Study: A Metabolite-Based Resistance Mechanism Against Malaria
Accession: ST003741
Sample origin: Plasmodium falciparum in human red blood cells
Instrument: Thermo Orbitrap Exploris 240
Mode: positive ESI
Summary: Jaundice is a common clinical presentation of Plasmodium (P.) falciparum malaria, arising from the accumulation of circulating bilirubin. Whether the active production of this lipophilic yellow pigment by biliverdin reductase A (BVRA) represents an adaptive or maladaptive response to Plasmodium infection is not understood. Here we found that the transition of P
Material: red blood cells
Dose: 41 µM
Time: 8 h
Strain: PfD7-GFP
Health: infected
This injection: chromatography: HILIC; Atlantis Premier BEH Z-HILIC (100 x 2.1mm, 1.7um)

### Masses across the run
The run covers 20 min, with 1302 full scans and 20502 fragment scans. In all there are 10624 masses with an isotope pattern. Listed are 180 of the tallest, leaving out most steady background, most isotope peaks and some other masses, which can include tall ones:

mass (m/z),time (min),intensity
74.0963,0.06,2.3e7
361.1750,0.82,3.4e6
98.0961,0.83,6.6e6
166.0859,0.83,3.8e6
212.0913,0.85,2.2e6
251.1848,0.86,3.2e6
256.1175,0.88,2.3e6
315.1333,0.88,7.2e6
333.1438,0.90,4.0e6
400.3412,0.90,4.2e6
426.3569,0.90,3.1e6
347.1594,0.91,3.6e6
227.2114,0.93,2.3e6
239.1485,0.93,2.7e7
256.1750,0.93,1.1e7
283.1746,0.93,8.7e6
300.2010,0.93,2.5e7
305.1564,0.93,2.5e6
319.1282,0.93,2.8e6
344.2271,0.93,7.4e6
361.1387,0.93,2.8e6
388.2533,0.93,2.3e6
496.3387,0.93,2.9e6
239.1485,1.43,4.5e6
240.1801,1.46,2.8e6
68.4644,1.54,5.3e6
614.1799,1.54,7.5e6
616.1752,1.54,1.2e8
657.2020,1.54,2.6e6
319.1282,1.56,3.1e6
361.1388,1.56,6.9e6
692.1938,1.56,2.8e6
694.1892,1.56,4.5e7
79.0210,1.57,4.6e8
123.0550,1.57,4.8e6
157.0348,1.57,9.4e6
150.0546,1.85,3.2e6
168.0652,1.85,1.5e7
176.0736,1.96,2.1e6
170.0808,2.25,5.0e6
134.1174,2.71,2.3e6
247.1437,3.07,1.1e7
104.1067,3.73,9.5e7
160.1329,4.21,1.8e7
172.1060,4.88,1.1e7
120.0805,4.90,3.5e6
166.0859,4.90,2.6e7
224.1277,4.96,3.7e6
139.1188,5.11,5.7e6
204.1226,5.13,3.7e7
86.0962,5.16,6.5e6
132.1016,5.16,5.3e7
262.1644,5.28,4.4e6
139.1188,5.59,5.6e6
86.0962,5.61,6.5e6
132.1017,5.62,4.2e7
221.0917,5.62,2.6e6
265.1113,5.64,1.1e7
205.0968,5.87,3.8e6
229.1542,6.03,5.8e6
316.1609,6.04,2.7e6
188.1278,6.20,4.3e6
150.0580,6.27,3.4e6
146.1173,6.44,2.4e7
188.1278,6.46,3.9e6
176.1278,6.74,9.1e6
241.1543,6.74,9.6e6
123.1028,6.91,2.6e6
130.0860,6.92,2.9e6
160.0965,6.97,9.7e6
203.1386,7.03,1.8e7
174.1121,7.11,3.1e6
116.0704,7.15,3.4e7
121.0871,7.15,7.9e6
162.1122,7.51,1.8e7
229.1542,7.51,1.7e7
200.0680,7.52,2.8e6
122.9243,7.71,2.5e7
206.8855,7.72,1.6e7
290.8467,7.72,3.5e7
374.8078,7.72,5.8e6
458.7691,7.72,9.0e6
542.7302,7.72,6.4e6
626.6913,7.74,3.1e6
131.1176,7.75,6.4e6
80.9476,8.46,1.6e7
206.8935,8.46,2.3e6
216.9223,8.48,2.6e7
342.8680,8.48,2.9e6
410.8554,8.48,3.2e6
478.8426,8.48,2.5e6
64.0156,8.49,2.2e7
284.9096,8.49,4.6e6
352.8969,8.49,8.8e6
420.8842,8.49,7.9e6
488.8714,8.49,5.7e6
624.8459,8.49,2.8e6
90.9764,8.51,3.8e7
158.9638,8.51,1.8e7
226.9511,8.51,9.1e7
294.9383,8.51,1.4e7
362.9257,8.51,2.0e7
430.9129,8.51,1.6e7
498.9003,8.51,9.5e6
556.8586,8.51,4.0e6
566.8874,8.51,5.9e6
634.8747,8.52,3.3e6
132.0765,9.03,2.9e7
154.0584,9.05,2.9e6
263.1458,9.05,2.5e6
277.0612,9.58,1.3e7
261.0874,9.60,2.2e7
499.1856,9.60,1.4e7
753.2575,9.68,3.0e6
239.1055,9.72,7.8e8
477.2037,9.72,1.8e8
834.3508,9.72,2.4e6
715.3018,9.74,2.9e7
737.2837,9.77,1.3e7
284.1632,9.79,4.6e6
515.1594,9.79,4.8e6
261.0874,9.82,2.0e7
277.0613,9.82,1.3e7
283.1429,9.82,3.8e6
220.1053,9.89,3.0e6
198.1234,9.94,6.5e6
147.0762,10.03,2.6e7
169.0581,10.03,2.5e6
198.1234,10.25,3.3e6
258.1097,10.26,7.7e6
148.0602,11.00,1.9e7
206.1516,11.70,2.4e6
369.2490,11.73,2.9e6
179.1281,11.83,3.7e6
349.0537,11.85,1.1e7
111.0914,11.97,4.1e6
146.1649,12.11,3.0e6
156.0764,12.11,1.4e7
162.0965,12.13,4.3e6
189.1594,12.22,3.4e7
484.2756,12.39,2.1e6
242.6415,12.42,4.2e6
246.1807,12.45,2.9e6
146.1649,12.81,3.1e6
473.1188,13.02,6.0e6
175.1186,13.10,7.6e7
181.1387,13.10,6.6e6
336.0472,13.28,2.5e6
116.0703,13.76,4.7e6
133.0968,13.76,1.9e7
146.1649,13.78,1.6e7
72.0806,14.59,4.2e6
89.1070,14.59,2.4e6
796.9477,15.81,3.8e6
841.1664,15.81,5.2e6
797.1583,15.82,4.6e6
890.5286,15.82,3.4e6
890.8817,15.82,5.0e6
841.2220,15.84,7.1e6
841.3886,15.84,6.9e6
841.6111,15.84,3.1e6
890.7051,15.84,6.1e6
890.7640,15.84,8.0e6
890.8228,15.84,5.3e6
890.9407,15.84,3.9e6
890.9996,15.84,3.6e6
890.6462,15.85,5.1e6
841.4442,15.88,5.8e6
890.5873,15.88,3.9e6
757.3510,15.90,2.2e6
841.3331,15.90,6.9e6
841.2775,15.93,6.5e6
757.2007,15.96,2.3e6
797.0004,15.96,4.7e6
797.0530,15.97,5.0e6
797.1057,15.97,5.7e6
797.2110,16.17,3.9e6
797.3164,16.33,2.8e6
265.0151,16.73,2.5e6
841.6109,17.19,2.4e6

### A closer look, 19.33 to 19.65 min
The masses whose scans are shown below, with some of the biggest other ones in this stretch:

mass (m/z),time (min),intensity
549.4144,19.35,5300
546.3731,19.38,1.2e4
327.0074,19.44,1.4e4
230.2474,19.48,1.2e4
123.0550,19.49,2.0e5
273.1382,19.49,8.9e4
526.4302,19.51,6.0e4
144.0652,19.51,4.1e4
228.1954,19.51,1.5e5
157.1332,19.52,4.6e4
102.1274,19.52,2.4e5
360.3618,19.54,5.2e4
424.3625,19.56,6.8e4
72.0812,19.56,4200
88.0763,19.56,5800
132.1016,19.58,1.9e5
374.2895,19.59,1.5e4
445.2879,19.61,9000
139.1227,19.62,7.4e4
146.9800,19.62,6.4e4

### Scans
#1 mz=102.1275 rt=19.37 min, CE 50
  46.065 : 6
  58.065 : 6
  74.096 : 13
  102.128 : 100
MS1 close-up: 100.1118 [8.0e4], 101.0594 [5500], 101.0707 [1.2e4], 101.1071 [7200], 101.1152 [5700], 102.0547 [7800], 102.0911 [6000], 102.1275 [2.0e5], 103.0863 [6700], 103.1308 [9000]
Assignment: [M+H]+ of C6H15N, probably Triethylamine, CCN(CC)CC.
Annotated peaks:
- 46.065 = C2H8N+ loss of C4H8
- 58.065 = C3H8N+ loss of C3H8
- 74.096 = C4H12N+ loss of C2H4
- 102.128 = precursor
Candidates for C6H15N [M+H]+, with the chance of each:
- 0.71 Triethylamine, CCN(CC)CC
- 0.29 something else

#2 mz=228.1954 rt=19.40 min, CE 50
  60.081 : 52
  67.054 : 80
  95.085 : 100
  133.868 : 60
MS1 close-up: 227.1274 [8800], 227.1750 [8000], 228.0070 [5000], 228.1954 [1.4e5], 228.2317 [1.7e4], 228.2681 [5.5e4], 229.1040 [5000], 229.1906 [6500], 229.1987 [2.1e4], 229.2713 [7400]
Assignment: Ion C13H26NO2+, likely [M+H]+ of C13H25NO2; structure open.
Annotated peaks:
- 60.081 = C3H10N+
- 67.054 = C5H7+
- 95.085 = C7H11+

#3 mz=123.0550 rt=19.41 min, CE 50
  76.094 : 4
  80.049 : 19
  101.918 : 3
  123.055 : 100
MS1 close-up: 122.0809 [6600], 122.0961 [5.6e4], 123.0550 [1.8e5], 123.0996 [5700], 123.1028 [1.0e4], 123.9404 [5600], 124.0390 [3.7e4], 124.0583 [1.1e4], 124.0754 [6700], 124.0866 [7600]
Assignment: Ion C6H7N2O+, likely [M+H]+ of C6H6N2O; structure open.
Annotated peaks:
- 80.049 = C5H6N+ loss of HNCO
- 123.055 = precursor
Candidates for C6H6N2O [M+H]+, with the chance of each:
- 0.43 Nicotinamide, NC(=O)c1cccnc1
- 0.11 Isonicotinamide, NC(=O)c1ccncc1
- 0.05 4H-pyrrolo[1,2-e][1,2,5]oxadiazine, C1=NOc2cccn2C1
- 0.41 something else

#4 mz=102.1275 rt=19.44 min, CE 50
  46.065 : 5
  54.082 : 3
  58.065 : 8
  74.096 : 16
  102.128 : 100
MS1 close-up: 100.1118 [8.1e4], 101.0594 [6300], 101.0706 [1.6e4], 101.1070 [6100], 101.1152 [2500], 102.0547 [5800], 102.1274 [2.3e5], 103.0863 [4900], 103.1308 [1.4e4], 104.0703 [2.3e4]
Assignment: [M+H]+ of C6H15N, probably Triethylamine, CCN(CC)CC. Class: Organonitrogen compounds.
Annotated peaks:
- 46.065 = C2H8N+ loss of C4H8
- 58.065 = C3H8N+ loss of C3H8
- 74.096 = C4H12N+ loss of C2H4
- 102.128 = precursor
Candidates for C6H15N [M+H]+, with the chance of each:
- 0.71 Triethylamine, CCN(CC)CC
- 0.29 something else

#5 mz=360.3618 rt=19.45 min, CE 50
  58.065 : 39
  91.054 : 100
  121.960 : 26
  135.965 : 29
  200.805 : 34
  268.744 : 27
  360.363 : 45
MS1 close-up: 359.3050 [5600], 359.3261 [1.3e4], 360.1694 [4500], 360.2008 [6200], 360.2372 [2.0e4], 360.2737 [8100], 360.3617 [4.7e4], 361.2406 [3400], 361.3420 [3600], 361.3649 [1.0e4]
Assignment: Tentatively Cetalkonium, CCCCCCCCCCCCCCCC[N+](C)(C)Cc1ccccc1 or a related isomer (C25H46N, [M]+). Class: Benzene and substituted derivatives. The spectrum may be mixed.
Annotated peaks:
- 58.065 = C3H8N+
- 91.054 = C7H7+
- 360.363 = precursor

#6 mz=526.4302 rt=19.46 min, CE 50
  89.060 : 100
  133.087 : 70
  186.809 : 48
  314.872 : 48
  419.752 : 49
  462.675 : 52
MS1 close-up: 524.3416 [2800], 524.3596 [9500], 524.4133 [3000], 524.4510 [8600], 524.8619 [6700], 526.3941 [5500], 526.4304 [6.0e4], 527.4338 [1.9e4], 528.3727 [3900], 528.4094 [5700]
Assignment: Ion formula probably C27H60NO8+. A better scan would help confirm this. Some main peaks are unassigned, so the spectrum may be mixed.

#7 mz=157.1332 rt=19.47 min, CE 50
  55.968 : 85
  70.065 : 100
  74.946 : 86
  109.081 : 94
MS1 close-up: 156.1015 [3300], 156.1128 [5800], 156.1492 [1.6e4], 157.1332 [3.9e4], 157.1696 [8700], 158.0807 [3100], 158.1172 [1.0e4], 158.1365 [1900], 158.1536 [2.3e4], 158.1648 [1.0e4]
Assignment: Ion C8H17N2O+, likely [M+H]+ of C8H16N2O; structure open. Some main peaks are unassigned, so the spectrum may be mixed.

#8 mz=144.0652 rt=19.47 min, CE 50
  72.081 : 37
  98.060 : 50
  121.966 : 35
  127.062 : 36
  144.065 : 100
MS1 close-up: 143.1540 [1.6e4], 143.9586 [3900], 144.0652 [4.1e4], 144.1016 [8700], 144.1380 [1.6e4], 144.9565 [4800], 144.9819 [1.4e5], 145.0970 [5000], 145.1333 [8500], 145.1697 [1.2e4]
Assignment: Ion C6H10NO3+, likely [M+H]+ of C6H9NO3; structure open. Class: Carboxylic acids and derivatives.
Annotated peaks:
- 72.081 = C4H10N+ loss of C2O3
- 98.060 = C5H8NO+ loss of CH2O2
- 144.065 = precursor

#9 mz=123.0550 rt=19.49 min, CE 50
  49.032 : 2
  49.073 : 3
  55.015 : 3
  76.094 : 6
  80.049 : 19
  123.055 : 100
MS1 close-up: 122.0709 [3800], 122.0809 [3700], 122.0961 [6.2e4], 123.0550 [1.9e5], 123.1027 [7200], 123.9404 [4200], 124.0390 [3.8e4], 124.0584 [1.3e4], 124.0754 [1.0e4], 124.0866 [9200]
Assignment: Ion C6H7N2O+, likely [M+H]+ of C6H6N2O; structure open.
Annotated peaks:
- 80.049 = C5H6N+ loss of HNCO
- 123.055 = precursor
Candidates for C6H6N2O [M+H]+, with the chance of each:
- 0.43 Nicotinamide, NC(=O)c1cccnc1
- 0.08 4H-pyrrolo[1,2-e][1,2,5]oxadiazine, C1=NOc2cccn2C1
- 0.08 Isonicotinamide, NC(=O)c1ccncc1
- 0.41 something else

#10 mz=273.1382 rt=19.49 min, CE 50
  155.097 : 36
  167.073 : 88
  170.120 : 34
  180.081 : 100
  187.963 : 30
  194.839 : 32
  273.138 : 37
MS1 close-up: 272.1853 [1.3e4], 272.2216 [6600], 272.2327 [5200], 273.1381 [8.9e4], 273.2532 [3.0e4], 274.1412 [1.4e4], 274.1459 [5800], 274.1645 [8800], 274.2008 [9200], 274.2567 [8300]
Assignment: Ion formula C19H17N2+; adduct and structure open. A better scan would help confirm this.
Annotated peaks:
- 167.073 = C12H9N+•
- 180.081 = C13H10N+ loss of C6H7N
- 273.138 = precursor
Candidates for C19H16N2 [M+H]+, with the chance of each:
- 0.07 9-(2-pyridin-2-ylethyl)carbazole, c1ccc(CCn2c3ccccc3c3ccccc32)nc1
- 0.05 9-(2-pyridin-4-ylethyl)carbazole, c1ccc2c(c1)c1ccccc1n2CCc1ccncc1
- 0.88 something else

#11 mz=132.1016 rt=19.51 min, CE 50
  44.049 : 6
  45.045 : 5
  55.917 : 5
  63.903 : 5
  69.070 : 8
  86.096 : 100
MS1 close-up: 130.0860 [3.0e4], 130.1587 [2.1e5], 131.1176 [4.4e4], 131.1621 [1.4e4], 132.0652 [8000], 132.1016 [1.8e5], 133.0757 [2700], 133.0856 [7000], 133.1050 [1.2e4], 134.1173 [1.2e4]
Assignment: [M+H]+ of C6H13NO2; probably Leucine, CC(C)CC(N)C(=O)O or a near isomer. Class: Carboxylic acids and derivatives.
Annotated peaks:
- 44.049 = C2H6N+ loss of C4H8O2
- 69.070 = C5H9+ loss of CH5NO2
- 86.096 = C5H12N+ loss of CH2O2

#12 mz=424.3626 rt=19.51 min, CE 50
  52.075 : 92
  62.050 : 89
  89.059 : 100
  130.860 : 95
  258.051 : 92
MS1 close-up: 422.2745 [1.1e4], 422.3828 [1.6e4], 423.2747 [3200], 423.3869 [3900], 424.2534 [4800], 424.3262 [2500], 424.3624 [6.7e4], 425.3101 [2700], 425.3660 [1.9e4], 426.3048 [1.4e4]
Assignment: Ion formula probably C22H50NO6+. A better scan would help confirm this. Some main peaks are unassigned, so the spectrum may be mixed.

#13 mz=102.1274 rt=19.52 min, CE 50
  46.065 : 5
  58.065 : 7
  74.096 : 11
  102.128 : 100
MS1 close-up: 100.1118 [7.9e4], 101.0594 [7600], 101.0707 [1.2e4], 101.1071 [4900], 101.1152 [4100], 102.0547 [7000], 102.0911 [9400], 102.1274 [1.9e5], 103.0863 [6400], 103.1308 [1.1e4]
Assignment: [M+H]+ of C6H15N, probably Triethylamine, CCN(CC)CC.
Annotated peaks:
- 46.065 = C2H8N+ loss of C4H8
- 58.065 = C3H8N+ loss of C3H8
- 74.096 = C4H12N+ loss of C2H4
- 102.128 = precursor
Candidates for C6H15N [M+H]+, with the chance of each:
- 0.71 Triethylamine, CCN(CC)CC
- 0.29 something else

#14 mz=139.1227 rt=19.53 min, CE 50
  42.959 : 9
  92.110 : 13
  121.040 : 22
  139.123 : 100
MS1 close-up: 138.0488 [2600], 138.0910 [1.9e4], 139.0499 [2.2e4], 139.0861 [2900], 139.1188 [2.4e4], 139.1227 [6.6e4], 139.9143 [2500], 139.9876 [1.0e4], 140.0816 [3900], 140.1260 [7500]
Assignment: Ion formula probably C8H15N2+.

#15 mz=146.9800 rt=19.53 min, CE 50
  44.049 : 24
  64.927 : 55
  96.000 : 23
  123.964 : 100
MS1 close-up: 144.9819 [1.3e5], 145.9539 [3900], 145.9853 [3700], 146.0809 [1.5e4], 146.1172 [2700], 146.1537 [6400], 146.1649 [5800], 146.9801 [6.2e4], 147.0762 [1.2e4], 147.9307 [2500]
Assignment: Reads as inorganic or metal-containing ion.

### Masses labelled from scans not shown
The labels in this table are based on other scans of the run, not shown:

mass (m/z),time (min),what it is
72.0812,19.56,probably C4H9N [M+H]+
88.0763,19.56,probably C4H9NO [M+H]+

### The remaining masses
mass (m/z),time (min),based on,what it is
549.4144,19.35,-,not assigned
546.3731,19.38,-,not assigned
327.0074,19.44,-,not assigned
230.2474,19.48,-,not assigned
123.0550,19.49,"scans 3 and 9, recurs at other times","probably C6H6N2O [M+H]+ (perhaps background, or a peak's tail)"
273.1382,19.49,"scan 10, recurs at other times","probably C19H17N2+ (perhaps background, or a peak's tail)"
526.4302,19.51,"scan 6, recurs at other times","tentatively C27H60NO8+ (the spectrum may be mixed) (perhaps background, or a peak's tail)"
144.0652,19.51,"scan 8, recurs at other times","probably C6H9NO3 [M+H]+ (perhaps background, or a peak's tail)"
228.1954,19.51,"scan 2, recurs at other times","probably C13H25NO2 [M+H]+ (perhaps background, or a peak's tail)"
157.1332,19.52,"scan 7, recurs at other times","probably C8H16N2O [M+H]+ (the spectrum may be mixed) (perhaps background, or a peak's tail)"
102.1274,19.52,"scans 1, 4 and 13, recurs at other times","likely Triethylamine, C6H15N [M+H]+, usually a lab contaminant (perhaps background, or a peak's tail)"
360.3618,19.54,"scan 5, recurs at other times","tentatively Cetalkonium or an isomer, C25H46N [M]+ (the spectrum may be mixed), usually a lab contaminant (perhaps background, or a peak's tail)"
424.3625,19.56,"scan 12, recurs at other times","tentatively C22H50NO6+ (the spectrum may be mixed) (perhaps background, or a peak's tail)"
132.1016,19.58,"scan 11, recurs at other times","likely Leucine or an isomer, C6H13NO2 [M+H]+ (perhaps background, or a peak's tail)"
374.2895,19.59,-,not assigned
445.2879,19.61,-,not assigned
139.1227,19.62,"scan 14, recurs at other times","tentatively C8H15N2+ (perhaps background, or a peak's tail)"
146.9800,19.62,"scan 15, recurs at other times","probably an inorganic or metal-containing ion (perhaps background, or a peak's tail)"